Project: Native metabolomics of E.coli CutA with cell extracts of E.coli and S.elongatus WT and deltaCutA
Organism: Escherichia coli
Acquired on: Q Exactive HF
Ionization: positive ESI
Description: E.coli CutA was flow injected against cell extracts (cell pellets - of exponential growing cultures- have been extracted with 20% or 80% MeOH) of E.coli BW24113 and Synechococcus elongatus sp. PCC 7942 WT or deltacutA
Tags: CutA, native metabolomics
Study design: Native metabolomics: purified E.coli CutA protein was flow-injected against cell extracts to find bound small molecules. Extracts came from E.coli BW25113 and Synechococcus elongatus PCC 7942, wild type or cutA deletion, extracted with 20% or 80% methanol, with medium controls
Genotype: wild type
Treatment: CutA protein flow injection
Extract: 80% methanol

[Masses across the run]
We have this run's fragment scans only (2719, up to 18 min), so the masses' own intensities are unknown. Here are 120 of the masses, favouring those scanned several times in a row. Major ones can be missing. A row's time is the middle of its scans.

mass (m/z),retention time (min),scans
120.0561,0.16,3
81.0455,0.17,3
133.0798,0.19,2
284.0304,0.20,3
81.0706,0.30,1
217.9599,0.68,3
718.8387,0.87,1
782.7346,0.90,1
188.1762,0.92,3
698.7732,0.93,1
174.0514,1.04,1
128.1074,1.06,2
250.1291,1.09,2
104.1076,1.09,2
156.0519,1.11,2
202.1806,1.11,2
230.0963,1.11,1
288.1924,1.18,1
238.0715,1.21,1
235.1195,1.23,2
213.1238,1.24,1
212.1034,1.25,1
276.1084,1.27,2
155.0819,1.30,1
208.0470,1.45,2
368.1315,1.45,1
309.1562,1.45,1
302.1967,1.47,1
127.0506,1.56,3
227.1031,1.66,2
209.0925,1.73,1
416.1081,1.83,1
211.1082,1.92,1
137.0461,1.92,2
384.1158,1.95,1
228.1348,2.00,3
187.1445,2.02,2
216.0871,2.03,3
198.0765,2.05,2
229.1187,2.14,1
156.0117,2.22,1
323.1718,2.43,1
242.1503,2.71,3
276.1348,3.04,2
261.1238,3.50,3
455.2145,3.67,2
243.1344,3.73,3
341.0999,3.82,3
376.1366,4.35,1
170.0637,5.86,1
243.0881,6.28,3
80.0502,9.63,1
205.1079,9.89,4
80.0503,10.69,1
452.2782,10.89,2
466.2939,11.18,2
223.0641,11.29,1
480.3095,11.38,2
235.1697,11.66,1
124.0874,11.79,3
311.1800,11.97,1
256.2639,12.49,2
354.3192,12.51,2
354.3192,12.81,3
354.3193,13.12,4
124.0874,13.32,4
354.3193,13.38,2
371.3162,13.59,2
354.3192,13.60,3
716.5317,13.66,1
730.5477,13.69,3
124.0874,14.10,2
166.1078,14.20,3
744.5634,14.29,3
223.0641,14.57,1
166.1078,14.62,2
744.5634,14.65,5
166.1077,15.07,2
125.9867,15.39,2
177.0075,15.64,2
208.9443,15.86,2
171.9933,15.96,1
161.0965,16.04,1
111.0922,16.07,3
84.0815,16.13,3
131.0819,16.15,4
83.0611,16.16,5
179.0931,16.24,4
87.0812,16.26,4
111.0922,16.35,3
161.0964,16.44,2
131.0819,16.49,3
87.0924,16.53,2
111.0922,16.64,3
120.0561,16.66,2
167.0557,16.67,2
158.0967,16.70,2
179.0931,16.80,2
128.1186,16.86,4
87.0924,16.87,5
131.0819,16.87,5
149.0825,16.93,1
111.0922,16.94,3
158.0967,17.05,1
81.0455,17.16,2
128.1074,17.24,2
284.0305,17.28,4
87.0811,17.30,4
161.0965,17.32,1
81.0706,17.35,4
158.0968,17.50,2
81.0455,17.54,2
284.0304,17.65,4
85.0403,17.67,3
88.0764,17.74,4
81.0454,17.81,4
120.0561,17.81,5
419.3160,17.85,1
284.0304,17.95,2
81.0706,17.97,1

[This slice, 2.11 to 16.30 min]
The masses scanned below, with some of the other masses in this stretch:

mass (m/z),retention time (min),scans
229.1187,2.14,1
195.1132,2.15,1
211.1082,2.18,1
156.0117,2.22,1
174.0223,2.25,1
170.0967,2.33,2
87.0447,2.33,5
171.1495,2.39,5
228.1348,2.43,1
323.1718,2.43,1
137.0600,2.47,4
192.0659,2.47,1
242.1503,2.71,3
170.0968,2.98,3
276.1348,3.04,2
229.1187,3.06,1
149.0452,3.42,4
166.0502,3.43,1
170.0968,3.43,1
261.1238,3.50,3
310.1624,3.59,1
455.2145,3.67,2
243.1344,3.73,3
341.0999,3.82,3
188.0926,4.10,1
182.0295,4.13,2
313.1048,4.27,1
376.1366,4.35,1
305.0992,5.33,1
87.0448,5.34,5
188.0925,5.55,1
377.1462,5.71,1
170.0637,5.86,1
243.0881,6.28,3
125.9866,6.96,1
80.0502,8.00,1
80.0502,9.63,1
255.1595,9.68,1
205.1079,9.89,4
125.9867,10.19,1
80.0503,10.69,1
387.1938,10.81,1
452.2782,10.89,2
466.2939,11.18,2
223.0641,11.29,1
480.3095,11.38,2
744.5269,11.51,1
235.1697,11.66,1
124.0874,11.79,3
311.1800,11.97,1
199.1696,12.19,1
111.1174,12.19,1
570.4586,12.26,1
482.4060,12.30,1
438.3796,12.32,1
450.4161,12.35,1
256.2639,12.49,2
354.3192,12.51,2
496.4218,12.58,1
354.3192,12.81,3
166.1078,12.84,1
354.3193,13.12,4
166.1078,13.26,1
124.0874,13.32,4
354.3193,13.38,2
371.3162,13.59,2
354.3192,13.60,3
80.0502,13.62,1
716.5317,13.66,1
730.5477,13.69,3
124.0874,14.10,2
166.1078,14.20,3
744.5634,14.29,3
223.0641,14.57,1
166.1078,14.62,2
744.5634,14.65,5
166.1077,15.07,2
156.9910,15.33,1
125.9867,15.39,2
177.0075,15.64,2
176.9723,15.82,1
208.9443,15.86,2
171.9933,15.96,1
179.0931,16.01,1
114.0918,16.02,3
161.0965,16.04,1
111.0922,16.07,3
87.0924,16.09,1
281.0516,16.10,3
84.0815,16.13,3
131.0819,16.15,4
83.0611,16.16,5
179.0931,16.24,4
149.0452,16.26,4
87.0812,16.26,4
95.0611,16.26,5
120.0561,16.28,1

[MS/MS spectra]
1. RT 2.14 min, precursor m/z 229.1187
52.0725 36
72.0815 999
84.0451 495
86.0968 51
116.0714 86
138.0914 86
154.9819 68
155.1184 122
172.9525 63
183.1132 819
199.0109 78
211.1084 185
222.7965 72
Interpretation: Ion C10H17N2O4+, likely [M+H]+ of C10H16N2O4; structure open. Likely class: Carboxylic acids and derivatives.
Candidates for C10H16N2O4 [M+H]+, with the chance of each: 0.48 3-(3,6-dioxo-5-propan-2-ylpiperazin-2-yl)propanoic acid, CC(C)C1NC(=O)C(CCC(=O)O)NC1=O | 0.08 Pyroglutamylvaline, CC(C)C(NC(=O)C1CCC(=O)N1)C(=O)O | 0.44 something else
Peak assignments: m/z 211.1084 C10H15N2O3+ (loss of H2O) | m/z 183.1132 C9H15N2O2+ (loss of CH2O2) | m/z 155.1184 C8H15N2O+ (loss of C2H2O3) | m/z 138.0914 C8H12NO+ (loss of C2H5NO3) | m/z 116.0714 C5H10NO2+ (loss of C5H7NO2) | m/z 86.0968 C5H12N+ (loss of C5H5NO4) | m/z 84.0451 C4H6NO+ (loss of C6H11NO3) | m/z 72.0815 C4H10N+ (loss of C6H7NO4)

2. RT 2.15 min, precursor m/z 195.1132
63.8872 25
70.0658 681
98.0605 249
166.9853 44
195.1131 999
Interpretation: Ion C10H15N2O2+, likely [M+H]+ of C10H14N2O2; structure open.
Candidates for C10H14N2O2 [M+H]+, with the chance of each: 0.33 O=C1C2CCCN2C(=O)C2CCCN12 | 0.67 something else
Peak assignments: m/z 195.1131 precursor | m/z 98.0605 C5H8NO+ (loss of C5H7NO) | m/z 70.0658 C4H8N+ (loss of C6H7NO2)

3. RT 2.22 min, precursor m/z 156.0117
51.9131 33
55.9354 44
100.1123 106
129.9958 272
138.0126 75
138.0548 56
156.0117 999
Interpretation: Ion formula probably C6H6NO2S+.

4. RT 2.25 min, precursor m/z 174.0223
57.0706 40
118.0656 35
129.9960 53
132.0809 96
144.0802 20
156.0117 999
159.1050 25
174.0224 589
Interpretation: Tentatively 2-(1-hydroxyethyl)-1,3-thiazole-4-carboxylic acid, CC(O)c1nc(C(=O)O)cs1 (C6H7NO3S, [M+H]+). Likely class: Azoles.
Candidates for C6H7NO3S [M+H]+, with the chance of each: 0.70 2-(1-hydroxyethyl)-1,3-thiazole-4-carboxylic acid, CC(O)c1nc(C(=O)O)cs1 | 0.30 something else
Peak assignments: m/z 174.0224 precursor | m/z 156.0117 C6H6NO2S+ (loss of H2O) | m/z 129.9960 C4H4NO2S+ (loss of C2H4O)

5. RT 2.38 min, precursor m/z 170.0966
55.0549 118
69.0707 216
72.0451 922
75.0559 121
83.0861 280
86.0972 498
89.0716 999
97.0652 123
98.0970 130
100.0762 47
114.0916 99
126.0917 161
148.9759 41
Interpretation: Ion formula C12H12N+; adduct and structure open. A better scan would help confirm this. Some main peaks are unassigned, so the spectrum may be mixed.

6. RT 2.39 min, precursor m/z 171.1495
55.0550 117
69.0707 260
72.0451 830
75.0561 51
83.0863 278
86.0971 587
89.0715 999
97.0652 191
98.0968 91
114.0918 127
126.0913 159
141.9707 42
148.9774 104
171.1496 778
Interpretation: Ion C9H19N2O+, likely [M+H]+ of C9H18N2O; structure open.
Candidates for C9H18N2O [M+H]+, with the chance of each: 0.37 3-Cyclohexyl-1,1-dimethylurea, CN(C)C(=O)NC1CCCCC1 | 0.63 something else
Peak assignments: m/z 171.1496 precursor | m/z 126.0913 C7H12NO+ (loss of C2H7N) | m/z 114.0918 C6H12NO+ (loss of C3H7N) | m/z 98.0968 C6H12N+ (loss of C3H7NO) | m/z 97.0652 C6H9O+ (loss of C3H10N2) | m/z 89.0715 C3H9N2O+ (loss of C6H10) | m/z 86.0971 C5H12N+ (loss of C4H7NO) | m/z 83.0863 C6H11+ (loss of C3H8N2O) | m/z 75.0561 C2H7N2O+ (loss of C7H12) | m/z 72.0451 C3H6NO+ (loss of C6H13N) | m/z 69.0707 C5H9+ (loss of C4H10N2O) | m/z 55.0550 C4H7+ (loss of C5H12N2O)

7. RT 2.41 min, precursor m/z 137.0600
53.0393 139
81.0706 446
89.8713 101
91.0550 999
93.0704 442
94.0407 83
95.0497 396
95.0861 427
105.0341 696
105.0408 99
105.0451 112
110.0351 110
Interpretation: Tentatively Methyl benzoate, COC(=O)c1ccccc1 (C8H8O2, [M+H]+). Likely class: Benzene and substituted derivatives.
Candidates for C8H8O2 [M+H]+, with the chance of each: 0.64 Methyl benzoate, COC(=O)c1ccccc1 | 0.36 something else
Peak assignments: m/z 105.0341 C7H5O+ (loss of CH4O) | m/z 95.0497 C6H7O+ (loss of C2H2O) | m/z 93.0704 C7H9+ (loss of CO2) | m/z 91.0550 C7H7+ (loss of CH2O2) | m/z 81.0706 C6H9+ (loss of C2O2) | m/z 53.0393 C4H5+ (loss of C4H4O2)

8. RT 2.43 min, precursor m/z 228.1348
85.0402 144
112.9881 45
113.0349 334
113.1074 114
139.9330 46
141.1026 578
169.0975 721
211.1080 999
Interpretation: Ion C10H18N3O3+, likely [M+H]+ of C10H17N3O3; structure open. Likely class: Carboxylic acids and derivatives.
Candidates for C10H17N3O3 [M+H]+, with the chance of each: 0.39 Cordycedipeptide A, CCC(C)C1NC(=O)C(CC(N)=O)NC1=O | 0.20 CC(C)CC1NC(=O)C(CC(N)=O)NC1=O | 0.41 something else
Peak assignments: m/z 211.1080 C10H15N2O3+ (loss of NH3) | m/z 169.0975 C8H13N2O2+ (loss of C2H5NO) | m/z 141.1026 C7H13N2O+ (loss of C3H5NO2) | m/z 113.1074 C6H13N2+ (loss of C4H5NO3) | m/z 113.0349 C4H5N2O2+ (loss of C6H13NO) | m/z 85.0402 C3H5N2O+ (loss of C7H13NO2)

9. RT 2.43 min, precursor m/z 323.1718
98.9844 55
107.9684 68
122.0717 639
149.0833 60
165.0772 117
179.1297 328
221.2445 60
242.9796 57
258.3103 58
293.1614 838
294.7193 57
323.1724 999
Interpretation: Precursor loses CH2O to 293.1614. Small ions: 165.0772 C7H9N4O+, 122.0717 C6H8N3+. Candidate ion formulas, none certain: C15H23N4O4+, score 0.40. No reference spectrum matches.

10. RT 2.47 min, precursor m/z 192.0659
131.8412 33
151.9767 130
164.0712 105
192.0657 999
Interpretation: Ion formula probably C10H10NO3+.

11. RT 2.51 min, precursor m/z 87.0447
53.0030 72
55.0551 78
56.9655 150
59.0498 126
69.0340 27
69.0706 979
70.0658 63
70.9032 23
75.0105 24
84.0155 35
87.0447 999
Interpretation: Precursor loses CO to 59.0498. Small ions: 59.0498 C3H7O+. No formula scored well. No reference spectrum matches.

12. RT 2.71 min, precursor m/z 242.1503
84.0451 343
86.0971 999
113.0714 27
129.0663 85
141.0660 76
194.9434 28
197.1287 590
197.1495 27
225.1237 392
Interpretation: [M+H]+ of C11H19N3O3; a weak lead is CC(C)CC1NC(=O)C(CCC(N)=O)NC1=O or something close to it. Likely class: Carboxylic acids and derivatives.
Peak assignments: m/z 225.1237 C11H17N2O3+ (loss of NH3) | m/z 197.1287 C10H17N2O2+ (loss of CH3NO) | m/z 141.0660 C6H9N2O2+ (loss of C5H11NO) | m/z 129.0663 C5H9N2O2+ (loss of C6H11NO) | m/z 86.0971 C5H12N+ (loss of C6H8N2O3) | m/z 84.0451 C4H6NO+ (loss of C7H14N2O2)

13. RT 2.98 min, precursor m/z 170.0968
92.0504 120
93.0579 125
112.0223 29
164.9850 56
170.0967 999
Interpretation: Ion formula C12H12N+; adduct and structure open. Likely class: Benzene and substituted derivatives.
Peak assignments: m/z 170.0967 precursor | m/z 93.0579 C6H7N+• | m/z 92.0504 C6H6N+ (loss of C6H6)

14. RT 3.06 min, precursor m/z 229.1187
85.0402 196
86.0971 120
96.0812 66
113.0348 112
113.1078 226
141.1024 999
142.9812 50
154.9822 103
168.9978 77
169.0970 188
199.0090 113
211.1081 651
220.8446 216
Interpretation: Ion C10H17N2O4+, likely [M+H]+ of C10H16N2O4; structure open. Likely class: Carboxylic acids and derivatives.
Candidates for C10H16N2O4 [M+H]+, with the chance of each: 0.17 CC(C)CC1NC(=O)C(CC(=O)O)NC1=O | 0.04 2-(5-butan-2-yl-3,6-dioxopiperazin-2-yl)acetic acid, CCC(C)C1NC(=O)C(CC(=O)O)NC1=O (in silico) | 0.79 something else
Peak assignments: m/z 211.1081 C10H15N2O3+ (loss of H2O) | m/z 169.0970 C8H13N2O2+ (loss of C2H4O2) | m/z 141.1024 C7H13N2O+ (loss of C3H4O3) | m/z 113.1078 C6H13N2+ (loss of C4H4O4) | m/z 113.0348 C4H5N2O2+ (loss of C6H12O2) | m/z 96.0812 C6H10N+ (loss of C4H7NO4) | m/z 86.0971 C5H12N+ (loss of C5H5NO4) | m/z 85.0402 C3H5N2O+ (loss of C7H12O3)

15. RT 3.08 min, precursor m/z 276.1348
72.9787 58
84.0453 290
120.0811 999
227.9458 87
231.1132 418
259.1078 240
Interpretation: Ion formula C14H18N3O3+; adduct and structure open. Likely class: Carboxylic acids and derivatives.
Peak assignments: m/z 259.1078 C14H15N2O3+ (loss of NH3) | m/z 231.1132 C13H15N2O2+ (loss of CH3NO) | m/z 120.0811 C8H10N+ (loss of C6H8N2O3) | m/z 84.0453 C4H6NO+ (loss of C10H12N2O2)

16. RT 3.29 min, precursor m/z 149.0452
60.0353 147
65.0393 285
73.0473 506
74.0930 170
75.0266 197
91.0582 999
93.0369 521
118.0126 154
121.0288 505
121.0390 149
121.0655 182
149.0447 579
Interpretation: No formula scored well. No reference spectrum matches.

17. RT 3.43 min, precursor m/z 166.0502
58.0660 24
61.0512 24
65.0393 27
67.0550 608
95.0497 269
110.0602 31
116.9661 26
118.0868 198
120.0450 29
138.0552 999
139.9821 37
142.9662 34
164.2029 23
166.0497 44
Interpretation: Ion formula C8H8NO3+; adduct and structure open.
Peak assignments: m/z 166.0497 precursor | m/z 138.0552 C7H8NO2+ (loss of CO) | m/z 95.0497 C6H7O+ (loss of C2HNO2) | m/z 67.0550 C5H7+ (loss of C3HNO3)

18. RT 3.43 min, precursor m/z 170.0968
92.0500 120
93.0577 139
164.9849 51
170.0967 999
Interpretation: Ion formula C12H12N+; adduct and structure open.
Peak assignments: m/z 170.0967 precursor | m/z 93.0577 C6H7N+• | m/z 92.0500 C6H6N+ (loss of C6H6)

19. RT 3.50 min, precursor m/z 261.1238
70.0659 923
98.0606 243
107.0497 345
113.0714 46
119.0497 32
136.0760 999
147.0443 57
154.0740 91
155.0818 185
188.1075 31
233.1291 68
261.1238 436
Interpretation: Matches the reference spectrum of cyclo(tyrosyl-prolyl). Formula C14H16N2O3, ion [M+H]+, structure O=C1C(Cc2ccc(O)cc2)N=C(O)C2CCCN12. Isomers are not excluded. Compound class: Organic acids and derivatives > Carboxylic acids and derivatives.
Peak assignments: m/z 261.1238 precursor | m/z 233.1291 C13H17N2O2+ (loss of CO) | m/z 188.1075 C12H14NO+ (loss of C2H3NO2) | m/z 155.0818 C7H11N2O2+ from *C1N=C(O)C2CCCN2C1=O | m/z 147.0443 C9H7O2+ (loss of C5H10N2O) | m/z 136.0760 C8H10NO+ tyrosine immonium | m/z 119.0497 C8H7O+ (loss of C6H10N2O2) | m/z 113.0714 C5H9N2O+ (loss of C9H8O2) | m/z 107.0497 C7H7O+ hydroxybenzyl | m/z 98.0606 C5H8NO+ (loss of C9H9NO2) | m/z 70.0659 C4H8N+ pyrrolinium (proline/pyrrolidine immonium)

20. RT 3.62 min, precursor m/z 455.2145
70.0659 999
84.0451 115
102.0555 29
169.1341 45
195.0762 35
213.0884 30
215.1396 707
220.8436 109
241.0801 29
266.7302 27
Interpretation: Ion formula C20H31N4O8+; adduct and structure open.
Peak assignments: m/z 215.1396 C10H19N2O3+ | m/z 169.1341 C9H17N2O+ | m/z 84.0451 C4H6NO+ | m/z 70.0659 C4H8N+

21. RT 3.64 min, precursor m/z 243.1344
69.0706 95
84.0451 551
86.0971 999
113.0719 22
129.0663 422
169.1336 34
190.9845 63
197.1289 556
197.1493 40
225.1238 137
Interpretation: Ion C11H19N2O4+, likely [M+H]+ of C11H18N2O4; structure open. Likely class: Carboxylic acids and derivatives.
Candidates for C11H18N2O4 [M+H]+, with the chance of each: 0.07 3-(5-butan-2-yl-3,6-dioxopiperazin-2-yl)propanoic acid, CCC(C)C1NC(=O)C(CCC(=O)O)NC1=O | 0.06 PyroglutamylIsoleucine, CCC(C)C(NC(=O)C1CCC(=O)N1)C(=O)O | 0.05 Pyroglutamylleucine, CC(C)CC(NC(=O)C1CCC(=O)N1)C(=O)O | 0.82 something else
Peak assignments: m/z 225.1238 C11H17N2O3+ (loss of H2O) | m/z 197.1289 C10H17N2O2+ (loss of CH2O2) | m/z 129.0663 C5H9N2O2+ (loss of C6H10O2) | m/z 86.0971 C5H12N+ (loss of C6H7NO4) | m/z 84.0451 C4H6NO+ (loss of C7H13NO3) | m/z 69.0706 C5H9+ (loss of C6H10N2O4)

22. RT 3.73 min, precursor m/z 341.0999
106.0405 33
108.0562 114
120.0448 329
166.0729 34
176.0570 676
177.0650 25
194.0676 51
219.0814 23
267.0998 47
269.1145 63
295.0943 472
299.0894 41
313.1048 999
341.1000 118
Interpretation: Tentatively Nc1nc2ncc(CN(C=O)c3ccc(C(=O)O)cc3)nc2c(=O)[nH]1 (C15H12N6O4, [M+H]+).
Candidates for C15H12N6O4 [M+H]+, with the chance of each: 0.56 Nc1nc2ncc(CN(C=O)c3ccc(C(=O)O)cc3)nc2c(=O)[nH]1 | 0.05 Nc1nc2ncc(CNc3ccc(C(=O)C(=O)O)cc3)nc2c(=O)[nH]1 | 0.39 something else
Peak assignments: m/z 341.1000 precursor | m/z 313.1048 C14H13N6O3+ (loss of CO) | m/z 299.0894 C13H11N6O3+ (loss of C2H2O) | m/z 295.0943 C14H11N6O2+ (loss of CH2O2) | m/z 269.1145 C13H13N6O+ (loss of C2O3) | m/z 267.0998 C13H11N6O+ (loss of C2H2O3) | m/z 194.0676 C7H8N5O2+ (loss of C8H5NO2) | m/z 176.0570 C7H6N5O+ (loss of C8H7NO3) | m/z 120.0448 C7H6NO+ | m/z 108.0562 C5H6N3+

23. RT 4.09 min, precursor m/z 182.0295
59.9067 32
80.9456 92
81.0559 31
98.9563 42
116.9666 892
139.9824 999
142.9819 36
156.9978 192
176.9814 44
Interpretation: Likely inorganic or metal-containing ion.

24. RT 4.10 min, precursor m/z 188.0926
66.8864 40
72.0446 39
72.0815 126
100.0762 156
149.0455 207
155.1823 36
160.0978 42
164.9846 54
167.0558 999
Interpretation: Likely siloxane background ion.

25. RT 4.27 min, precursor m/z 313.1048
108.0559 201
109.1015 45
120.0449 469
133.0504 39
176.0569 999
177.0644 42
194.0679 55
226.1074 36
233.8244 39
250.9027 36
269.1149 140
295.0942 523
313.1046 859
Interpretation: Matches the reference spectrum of Pteroic acid. Formula C14H12N6O3, ion [M+H]+, structure Nc1nc(=O)c2nc(CNc3ccc(C(=O)O)cc3)cnc2[nH]1. A positional isomer or stereoisomer could give the same spectrum. (Organoheterocyclic compounds > Pteridines and derivatives).
Peak assignments: m/z 313.1046 precursor | m/z 295.0942 C14H11N6O2+ (loss of H2O) | m/z 269.1149 C13H13N6O+ (loss of CO2) | m/z 194.0679 C7H8N5O2+ (loss of C7H5NO) | m/z 176.0569 C7H6N5O+ from *Cc1cnc2[nH]c(N)nc(=O)c2n1 | m/z 120.0449 C7H6NO+ (loss of C7H7N5O2) | m/z 108.0559 C5H6N3+

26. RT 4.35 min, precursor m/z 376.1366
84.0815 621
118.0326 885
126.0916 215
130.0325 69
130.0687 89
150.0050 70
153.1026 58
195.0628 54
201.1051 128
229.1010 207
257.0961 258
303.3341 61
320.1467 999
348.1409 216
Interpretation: Precursor loses CO to 348.1409. Small ions: 153.1026 C8H13N2O+, 126.0916 C7H12NO+, 84.0815 C5H10N+. Commonly read as 84.0815 (lysine or pipecolate immonium), though other structures fit. Candidate ion formulas, none certain: C15H26N3O4S2+, score 0.47. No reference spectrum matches.

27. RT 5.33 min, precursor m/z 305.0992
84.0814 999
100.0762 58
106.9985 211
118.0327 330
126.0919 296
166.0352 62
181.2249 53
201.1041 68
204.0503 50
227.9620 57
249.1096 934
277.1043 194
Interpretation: Precursor loses CO to 277.1043. Candidate ion formulas, none certain: C12H21N2O3S2+, score 0.67. The first would be C12H20N2O3S2 as [M+H]+. If C12H21N2O3S2+: fragments: 277.1043 C11H21N2O2S2+, 249.1096 C10H21N2OS2+, 166.0352 C5H12NOS2+, 126.0919 C7H12NO+, 118.0327 C4H8NOS+, 106.9985 C3H7S2+, 100.0762 C5H10NO+, 84.0814 C5H10N+. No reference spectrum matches.

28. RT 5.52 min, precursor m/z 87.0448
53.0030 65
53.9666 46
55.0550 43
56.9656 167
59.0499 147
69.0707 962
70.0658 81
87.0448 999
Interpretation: Precursor loses CO to 59.0499. No formula scored well. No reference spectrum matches.

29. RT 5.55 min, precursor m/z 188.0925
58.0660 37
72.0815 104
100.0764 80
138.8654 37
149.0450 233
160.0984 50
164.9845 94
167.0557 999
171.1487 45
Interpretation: Likely siloxane background ion.

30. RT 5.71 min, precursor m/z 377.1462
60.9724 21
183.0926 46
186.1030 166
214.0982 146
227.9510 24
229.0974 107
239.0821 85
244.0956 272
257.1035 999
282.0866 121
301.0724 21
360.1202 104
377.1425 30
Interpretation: [M+H]+ of C17H20N4O6, probably Riboflavin, Cc1cc2nc3c(=O)[nH]c(=O)nc-3n(CC(O)C(O)C(O)CO)c2cc1C. Likely class: Pteridines and derivatives.
Candidates for C17H20N4O6 [M+H]+, with the chance of each: 0.81 Riboflavin, Cc1cc2nc3c(=O)[nH]c(=O)nc-3n(CC(O)C(O)C(O)CO)c2cc1C | 0.19 something else
Peak assignments: m/z 377.1425 precursor | m/z 360.1202 C17H18N3O6+ (loss of NH3) | m/z 239.0821 C14H11N2O2+ (loss of C3H10N2O4) | m/z 229.0974 C13H13N2O2+ (loss of C4H8N2O4) | m/z 214.0982 C12H12N3O+ (loss of C5H9NO5) | m/z 186.1030 C11H12N3+ (loss of C6H9NO6) | m/z 183.0926 C12H11N2+ (loss of C5H10N2O6)

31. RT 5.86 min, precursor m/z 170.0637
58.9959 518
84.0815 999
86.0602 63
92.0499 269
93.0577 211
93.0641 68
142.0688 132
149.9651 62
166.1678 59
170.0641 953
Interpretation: Ion formula probably C8H12NOS+.
Peak assignments: m/z 170.0641 precursor | m/z 142.0688 C7H12NS+ (loss of CO) | m/z 93.0577 C6H7N+• | m/z 92.0499 C6H6N+ (loss of C2H6OS) | m/z 86.0602 C4H8NO+ (loss of C4H4S) | m/z 84.0815 C5H10N+ (loss of C3H2OS) | m/z 58.9959 C2H3S+ (loss of C6H9NO)

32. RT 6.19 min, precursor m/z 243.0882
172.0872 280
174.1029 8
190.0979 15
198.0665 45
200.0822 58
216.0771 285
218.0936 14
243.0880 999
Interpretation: C12H10N4O2, seen as [M+H]+. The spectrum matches lumichrome, Cc1cc2nc3nc(O)nc(O)c3nc2cc1C (MSI level 2). Belongs to Organoheterocyclic compounds > Pteridines and derivatives.
Peak assignments: m/z 243.0880 precursor | m/z 216.0771 C11H10N3O2+ (loss of HCN) | m/z 200.0822 C11H10N3O+ (loss of HNCO) | m/z 198.0665 C11H8N3O+ (loss of CH3NO) | m/z 172.0872 C10H10N3+ (loss of C2HNO2)

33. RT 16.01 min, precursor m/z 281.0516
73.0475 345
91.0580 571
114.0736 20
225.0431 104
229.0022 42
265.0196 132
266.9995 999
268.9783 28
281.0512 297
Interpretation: Likely siloxane background ion.

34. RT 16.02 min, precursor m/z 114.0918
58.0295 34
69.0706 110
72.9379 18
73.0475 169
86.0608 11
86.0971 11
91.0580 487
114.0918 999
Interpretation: Ion formula C6H12NO+; adduct and structure open.

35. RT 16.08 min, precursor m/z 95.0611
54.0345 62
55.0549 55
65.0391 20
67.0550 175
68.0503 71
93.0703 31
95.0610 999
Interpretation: Precursor loses HCN to 68.0503. Small ions: 65.0391 C5H5+. No formula scored well. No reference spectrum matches.

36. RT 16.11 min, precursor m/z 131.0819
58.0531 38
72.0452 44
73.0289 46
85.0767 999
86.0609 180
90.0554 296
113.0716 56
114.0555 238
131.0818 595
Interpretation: Tentatively 2-(1-aminoethylideneamino)propanoic acid, CC(N)=NC(C)C(=O)O (C5H10N2O2, [M+H]+). Likely class: Carboxylic acids and derivatives.
Candidates for C5H10N2O2 [M+H]+, with the chance of each: 0.51 2-(1-aminoethylideneamino)propanoic acid, CC(N)=NC(C)C(=O)O | 0.49 something else
Peak assignments: m/z 131.0818 precursor | m/z 114.0555 C5H8NO2+ (loss of NH3) | m/z 113.0716 C5H9N2O+ (loss of H2O) | m/z 90.0554 C3H8NO2+ (loss of C2H3N) | m/z 86.0609 C4H8NO+ (loss of CH3NO) | m/z 85.0767 C4H9N2+ (loss of CH2O2) | m/z 73.0289 C3H5O2+ (loss of C2H6N2) | m/z 72.0452 C3H6NO+ (loss of C2H5NO)

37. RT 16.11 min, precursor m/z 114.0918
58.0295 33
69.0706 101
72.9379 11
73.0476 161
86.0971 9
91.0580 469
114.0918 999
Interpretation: Ion formula C6H12NO+; adduct and structure open.

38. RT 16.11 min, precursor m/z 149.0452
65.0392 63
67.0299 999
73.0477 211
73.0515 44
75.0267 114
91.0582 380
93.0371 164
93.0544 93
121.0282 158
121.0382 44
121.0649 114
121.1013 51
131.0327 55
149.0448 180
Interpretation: No formula scored well. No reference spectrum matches.

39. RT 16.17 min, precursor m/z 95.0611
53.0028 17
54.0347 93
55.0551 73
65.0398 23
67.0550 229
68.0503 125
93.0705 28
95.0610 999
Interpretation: Precursor loses HCN to 68.0503. No formula scored well. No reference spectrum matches.

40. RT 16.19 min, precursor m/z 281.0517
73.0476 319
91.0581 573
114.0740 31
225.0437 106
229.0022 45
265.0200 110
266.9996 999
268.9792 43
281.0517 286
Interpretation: Likely siloxane background ion.

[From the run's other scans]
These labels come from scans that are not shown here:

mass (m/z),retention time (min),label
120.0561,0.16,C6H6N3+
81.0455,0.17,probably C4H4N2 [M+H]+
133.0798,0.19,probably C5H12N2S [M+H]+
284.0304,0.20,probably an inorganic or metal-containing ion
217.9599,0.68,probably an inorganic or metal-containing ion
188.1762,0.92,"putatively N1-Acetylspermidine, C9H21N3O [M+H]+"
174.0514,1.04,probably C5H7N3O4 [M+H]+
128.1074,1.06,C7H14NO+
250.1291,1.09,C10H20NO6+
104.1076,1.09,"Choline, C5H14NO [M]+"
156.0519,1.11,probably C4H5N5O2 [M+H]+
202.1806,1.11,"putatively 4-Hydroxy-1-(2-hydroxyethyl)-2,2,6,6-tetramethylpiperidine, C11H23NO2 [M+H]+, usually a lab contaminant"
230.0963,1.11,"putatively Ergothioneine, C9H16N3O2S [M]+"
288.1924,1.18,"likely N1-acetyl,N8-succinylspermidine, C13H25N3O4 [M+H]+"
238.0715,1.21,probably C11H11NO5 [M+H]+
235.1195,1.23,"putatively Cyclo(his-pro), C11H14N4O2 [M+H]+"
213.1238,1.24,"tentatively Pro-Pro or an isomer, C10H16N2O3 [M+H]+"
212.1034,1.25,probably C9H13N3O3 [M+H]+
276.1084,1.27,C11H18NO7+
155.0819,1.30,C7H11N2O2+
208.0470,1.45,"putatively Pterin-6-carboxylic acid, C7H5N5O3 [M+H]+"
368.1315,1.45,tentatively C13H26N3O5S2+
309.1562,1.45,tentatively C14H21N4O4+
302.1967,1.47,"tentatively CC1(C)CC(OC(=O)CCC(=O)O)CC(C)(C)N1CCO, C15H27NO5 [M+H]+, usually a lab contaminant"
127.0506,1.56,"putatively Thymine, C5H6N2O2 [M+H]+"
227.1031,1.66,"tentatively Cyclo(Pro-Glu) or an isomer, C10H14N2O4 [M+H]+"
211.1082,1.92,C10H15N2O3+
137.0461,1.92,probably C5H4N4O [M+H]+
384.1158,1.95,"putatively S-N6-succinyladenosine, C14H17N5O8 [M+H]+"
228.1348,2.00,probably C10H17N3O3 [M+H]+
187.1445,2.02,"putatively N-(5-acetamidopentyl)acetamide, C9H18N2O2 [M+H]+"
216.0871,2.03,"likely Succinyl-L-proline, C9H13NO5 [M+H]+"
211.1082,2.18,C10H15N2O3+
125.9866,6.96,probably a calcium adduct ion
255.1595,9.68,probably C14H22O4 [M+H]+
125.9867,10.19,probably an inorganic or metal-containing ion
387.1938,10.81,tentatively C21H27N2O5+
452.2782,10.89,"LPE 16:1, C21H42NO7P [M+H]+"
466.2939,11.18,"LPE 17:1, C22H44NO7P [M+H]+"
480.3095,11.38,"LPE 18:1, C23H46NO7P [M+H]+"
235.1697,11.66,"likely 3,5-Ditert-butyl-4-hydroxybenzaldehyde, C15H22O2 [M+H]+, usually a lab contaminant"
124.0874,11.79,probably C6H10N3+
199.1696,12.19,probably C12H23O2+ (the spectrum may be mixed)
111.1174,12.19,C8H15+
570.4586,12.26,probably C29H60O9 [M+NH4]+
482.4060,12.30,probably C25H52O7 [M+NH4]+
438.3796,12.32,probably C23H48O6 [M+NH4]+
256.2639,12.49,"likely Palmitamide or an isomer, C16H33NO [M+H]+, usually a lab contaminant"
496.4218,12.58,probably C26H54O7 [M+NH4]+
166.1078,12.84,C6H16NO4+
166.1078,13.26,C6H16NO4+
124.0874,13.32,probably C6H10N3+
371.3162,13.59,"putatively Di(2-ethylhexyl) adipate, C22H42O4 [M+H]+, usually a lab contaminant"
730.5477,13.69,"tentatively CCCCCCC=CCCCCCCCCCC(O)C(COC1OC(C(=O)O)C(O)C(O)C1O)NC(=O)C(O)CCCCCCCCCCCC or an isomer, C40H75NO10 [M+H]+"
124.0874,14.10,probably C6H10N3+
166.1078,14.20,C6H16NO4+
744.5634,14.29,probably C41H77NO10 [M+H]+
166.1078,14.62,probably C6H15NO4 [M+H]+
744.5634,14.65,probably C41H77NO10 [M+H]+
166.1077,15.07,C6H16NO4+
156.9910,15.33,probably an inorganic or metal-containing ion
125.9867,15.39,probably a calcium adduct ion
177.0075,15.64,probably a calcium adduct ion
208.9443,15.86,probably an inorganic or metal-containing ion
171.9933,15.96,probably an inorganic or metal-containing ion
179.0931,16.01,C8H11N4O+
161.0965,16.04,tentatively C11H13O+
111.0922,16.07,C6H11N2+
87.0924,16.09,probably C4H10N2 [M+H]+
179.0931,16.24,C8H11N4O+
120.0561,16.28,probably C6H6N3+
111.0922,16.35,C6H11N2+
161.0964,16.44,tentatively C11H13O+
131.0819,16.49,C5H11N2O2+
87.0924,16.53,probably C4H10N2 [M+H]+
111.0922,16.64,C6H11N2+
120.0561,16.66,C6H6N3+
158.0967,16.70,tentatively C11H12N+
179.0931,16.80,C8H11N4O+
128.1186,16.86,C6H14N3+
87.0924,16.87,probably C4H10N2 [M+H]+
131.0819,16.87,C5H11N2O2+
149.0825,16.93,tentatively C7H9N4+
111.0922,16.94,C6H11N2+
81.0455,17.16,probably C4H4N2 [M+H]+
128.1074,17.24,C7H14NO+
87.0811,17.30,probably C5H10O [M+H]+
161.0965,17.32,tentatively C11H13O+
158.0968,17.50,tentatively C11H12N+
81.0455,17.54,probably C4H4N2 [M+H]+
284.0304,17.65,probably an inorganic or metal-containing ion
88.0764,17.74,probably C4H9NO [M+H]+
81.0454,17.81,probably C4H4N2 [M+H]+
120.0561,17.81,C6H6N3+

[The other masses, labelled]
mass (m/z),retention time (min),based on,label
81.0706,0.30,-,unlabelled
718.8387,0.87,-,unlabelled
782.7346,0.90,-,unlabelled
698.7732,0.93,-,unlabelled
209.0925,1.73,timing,probably [M+H-H2O]+ of the molecule that gives 227.1031 (tentatively Cyclo(Pro-Glu) or an isomer)
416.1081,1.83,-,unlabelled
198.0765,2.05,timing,probably [M+H-H2O]+ of the molecule that gives 216.0871 (likely Succinyl-L-proline)
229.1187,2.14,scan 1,probably C10H16N2O4 [M+H]+
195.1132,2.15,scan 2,probably C10H14N2O2 [M+H]+
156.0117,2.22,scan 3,tentatively C6H6NO2S+
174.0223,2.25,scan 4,"tentatively 2-(1-hydroxyethyl)-1,3-thiazole-4-carboxylic acid, C6H7NO3S [M+H]+"
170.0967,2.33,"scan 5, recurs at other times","probably C12H12N+ (the spectrum may be mixed) (perhaps background, or a peak's tail)"
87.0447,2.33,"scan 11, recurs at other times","unlabelled (perhaps background, or a peak's tail)"
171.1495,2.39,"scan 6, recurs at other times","probably C9H18N2O [M+H]+ (perhaps background, or a peak's tail)"
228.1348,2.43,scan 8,probably C10H17N3O3 [M+H]+
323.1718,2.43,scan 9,unlabelled
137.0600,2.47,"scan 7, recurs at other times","tentatively Methyl benzoate, C8H8O2 [M+H]+ (perhaps background, or a peak's tail)"
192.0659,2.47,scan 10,tentatively C10H10NO3+
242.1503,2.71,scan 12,"tentatively CC(C)CC1NC(=O)C(CCC(N)=O)NC1=O or an isomer, C11H19N3O3 [M+H]+"
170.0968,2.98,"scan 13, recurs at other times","C12H12N+ (perhaps background, or a peak's tail)"
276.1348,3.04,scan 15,C14H18N3O3+
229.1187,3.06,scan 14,probably C10H16N2O4 [M+H]+
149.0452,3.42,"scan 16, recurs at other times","unlabelled (perhaps background, or a peak's tail)"
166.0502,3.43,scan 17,C8H8NO3+
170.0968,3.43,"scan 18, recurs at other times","C12H12N+ (perhaps background, or a peak's tail)"
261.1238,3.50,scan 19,"putatively cyclo(tyrosyl-prolyl), C14H16N2O3 [M+H]+"
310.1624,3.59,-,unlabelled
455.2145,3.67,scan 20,C20H31N4O8+
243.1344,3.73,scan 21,probably C11H18N2O4 [M+H]+
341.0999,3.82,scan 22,"tentatively Nc1nc2ncc(CN(C=O)c3ccc(C(=O)O)cc3)nc2c(=O)[nH]1, C15H12N6O4 [M+H]+"
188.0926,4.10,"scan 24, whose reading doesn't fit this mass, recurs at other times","unlabelled (perhaps background, or a peak's tail)"
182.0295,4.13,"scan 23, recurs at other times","probably an inorganic or metal-containing ion (perhaps background, or a peak's tail)"
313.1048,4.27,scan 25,"putatively Pteroic acid, C14H12N6O3 [M+H]+"
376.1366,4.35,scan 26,unlabelled
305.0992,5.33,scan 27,unlabelled
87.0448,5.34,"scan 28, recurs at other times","unlabelled (perhaps background, or a peak's tail)"
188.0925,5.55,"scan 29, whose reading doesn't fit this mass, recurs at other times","unlabelled (perhaps background, or a peak's tail)"
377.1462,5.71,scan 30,"likely Riboflavin, C17H20N4O6 [M+H]+"
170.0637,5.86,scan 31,tentatively C8H12NOS+
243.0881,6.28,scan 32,"putatively lumichrome, C12H10N4O2 [M+H]+"
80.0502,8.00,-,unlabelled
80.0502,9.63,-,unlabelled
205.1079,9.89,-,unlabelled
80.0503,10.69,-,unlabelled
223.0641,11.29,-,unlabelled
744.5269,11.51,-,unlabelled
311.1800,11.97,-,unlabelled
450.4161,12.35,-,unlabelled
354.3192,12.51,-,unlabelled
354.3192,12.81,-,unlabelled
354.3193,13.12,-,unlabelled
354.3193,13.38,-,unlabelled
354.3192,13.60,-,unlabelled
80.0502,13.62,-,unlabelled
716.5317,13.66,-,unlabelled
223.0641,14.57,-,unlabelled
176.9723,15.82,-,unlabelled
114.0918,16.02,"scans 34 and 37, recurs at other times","probably C6H12NO+ (perhaps background, or a peak's tail)"
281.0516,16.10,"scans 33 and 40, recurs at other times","probably a siloxane background ion (perhaps background, or a peak's tail)"
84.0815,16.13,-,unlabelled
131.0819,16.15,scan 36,"tentatively 2-(1-aminoethylideneamino)propanoic acid, C5H10N2O2 [M+H]+"
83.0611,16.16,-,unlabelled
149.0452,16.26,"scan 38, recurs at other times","unlabelled (perhaps background, or a peak's tail)"
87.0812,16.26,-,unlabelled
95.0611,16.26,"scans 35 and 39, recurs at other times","unlabelled (perhaps background, or a peak's tail)"
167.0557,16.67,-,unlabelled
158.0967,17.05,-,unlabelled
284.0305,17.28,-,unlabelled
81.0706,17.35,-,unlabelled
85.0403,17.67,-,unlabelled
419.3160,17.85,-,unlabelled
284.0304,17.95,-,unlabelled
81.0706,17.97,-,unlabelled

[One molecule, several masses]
- At 1.66 min, 2 masses probably come from one molecule, tentatively Cyclo(Pro-Glu) or an isomer (C10H14N2O4): 227.1031 [M+H]+ and 209.0925 [M+H-H2O]+.
- At 2.03 min, 2 masses probably come from one molecule, likely Succinyl-L-proline (C9H13NO5): 216.0871 [M+H]+ and 198.0765 [M+H-H2O]+.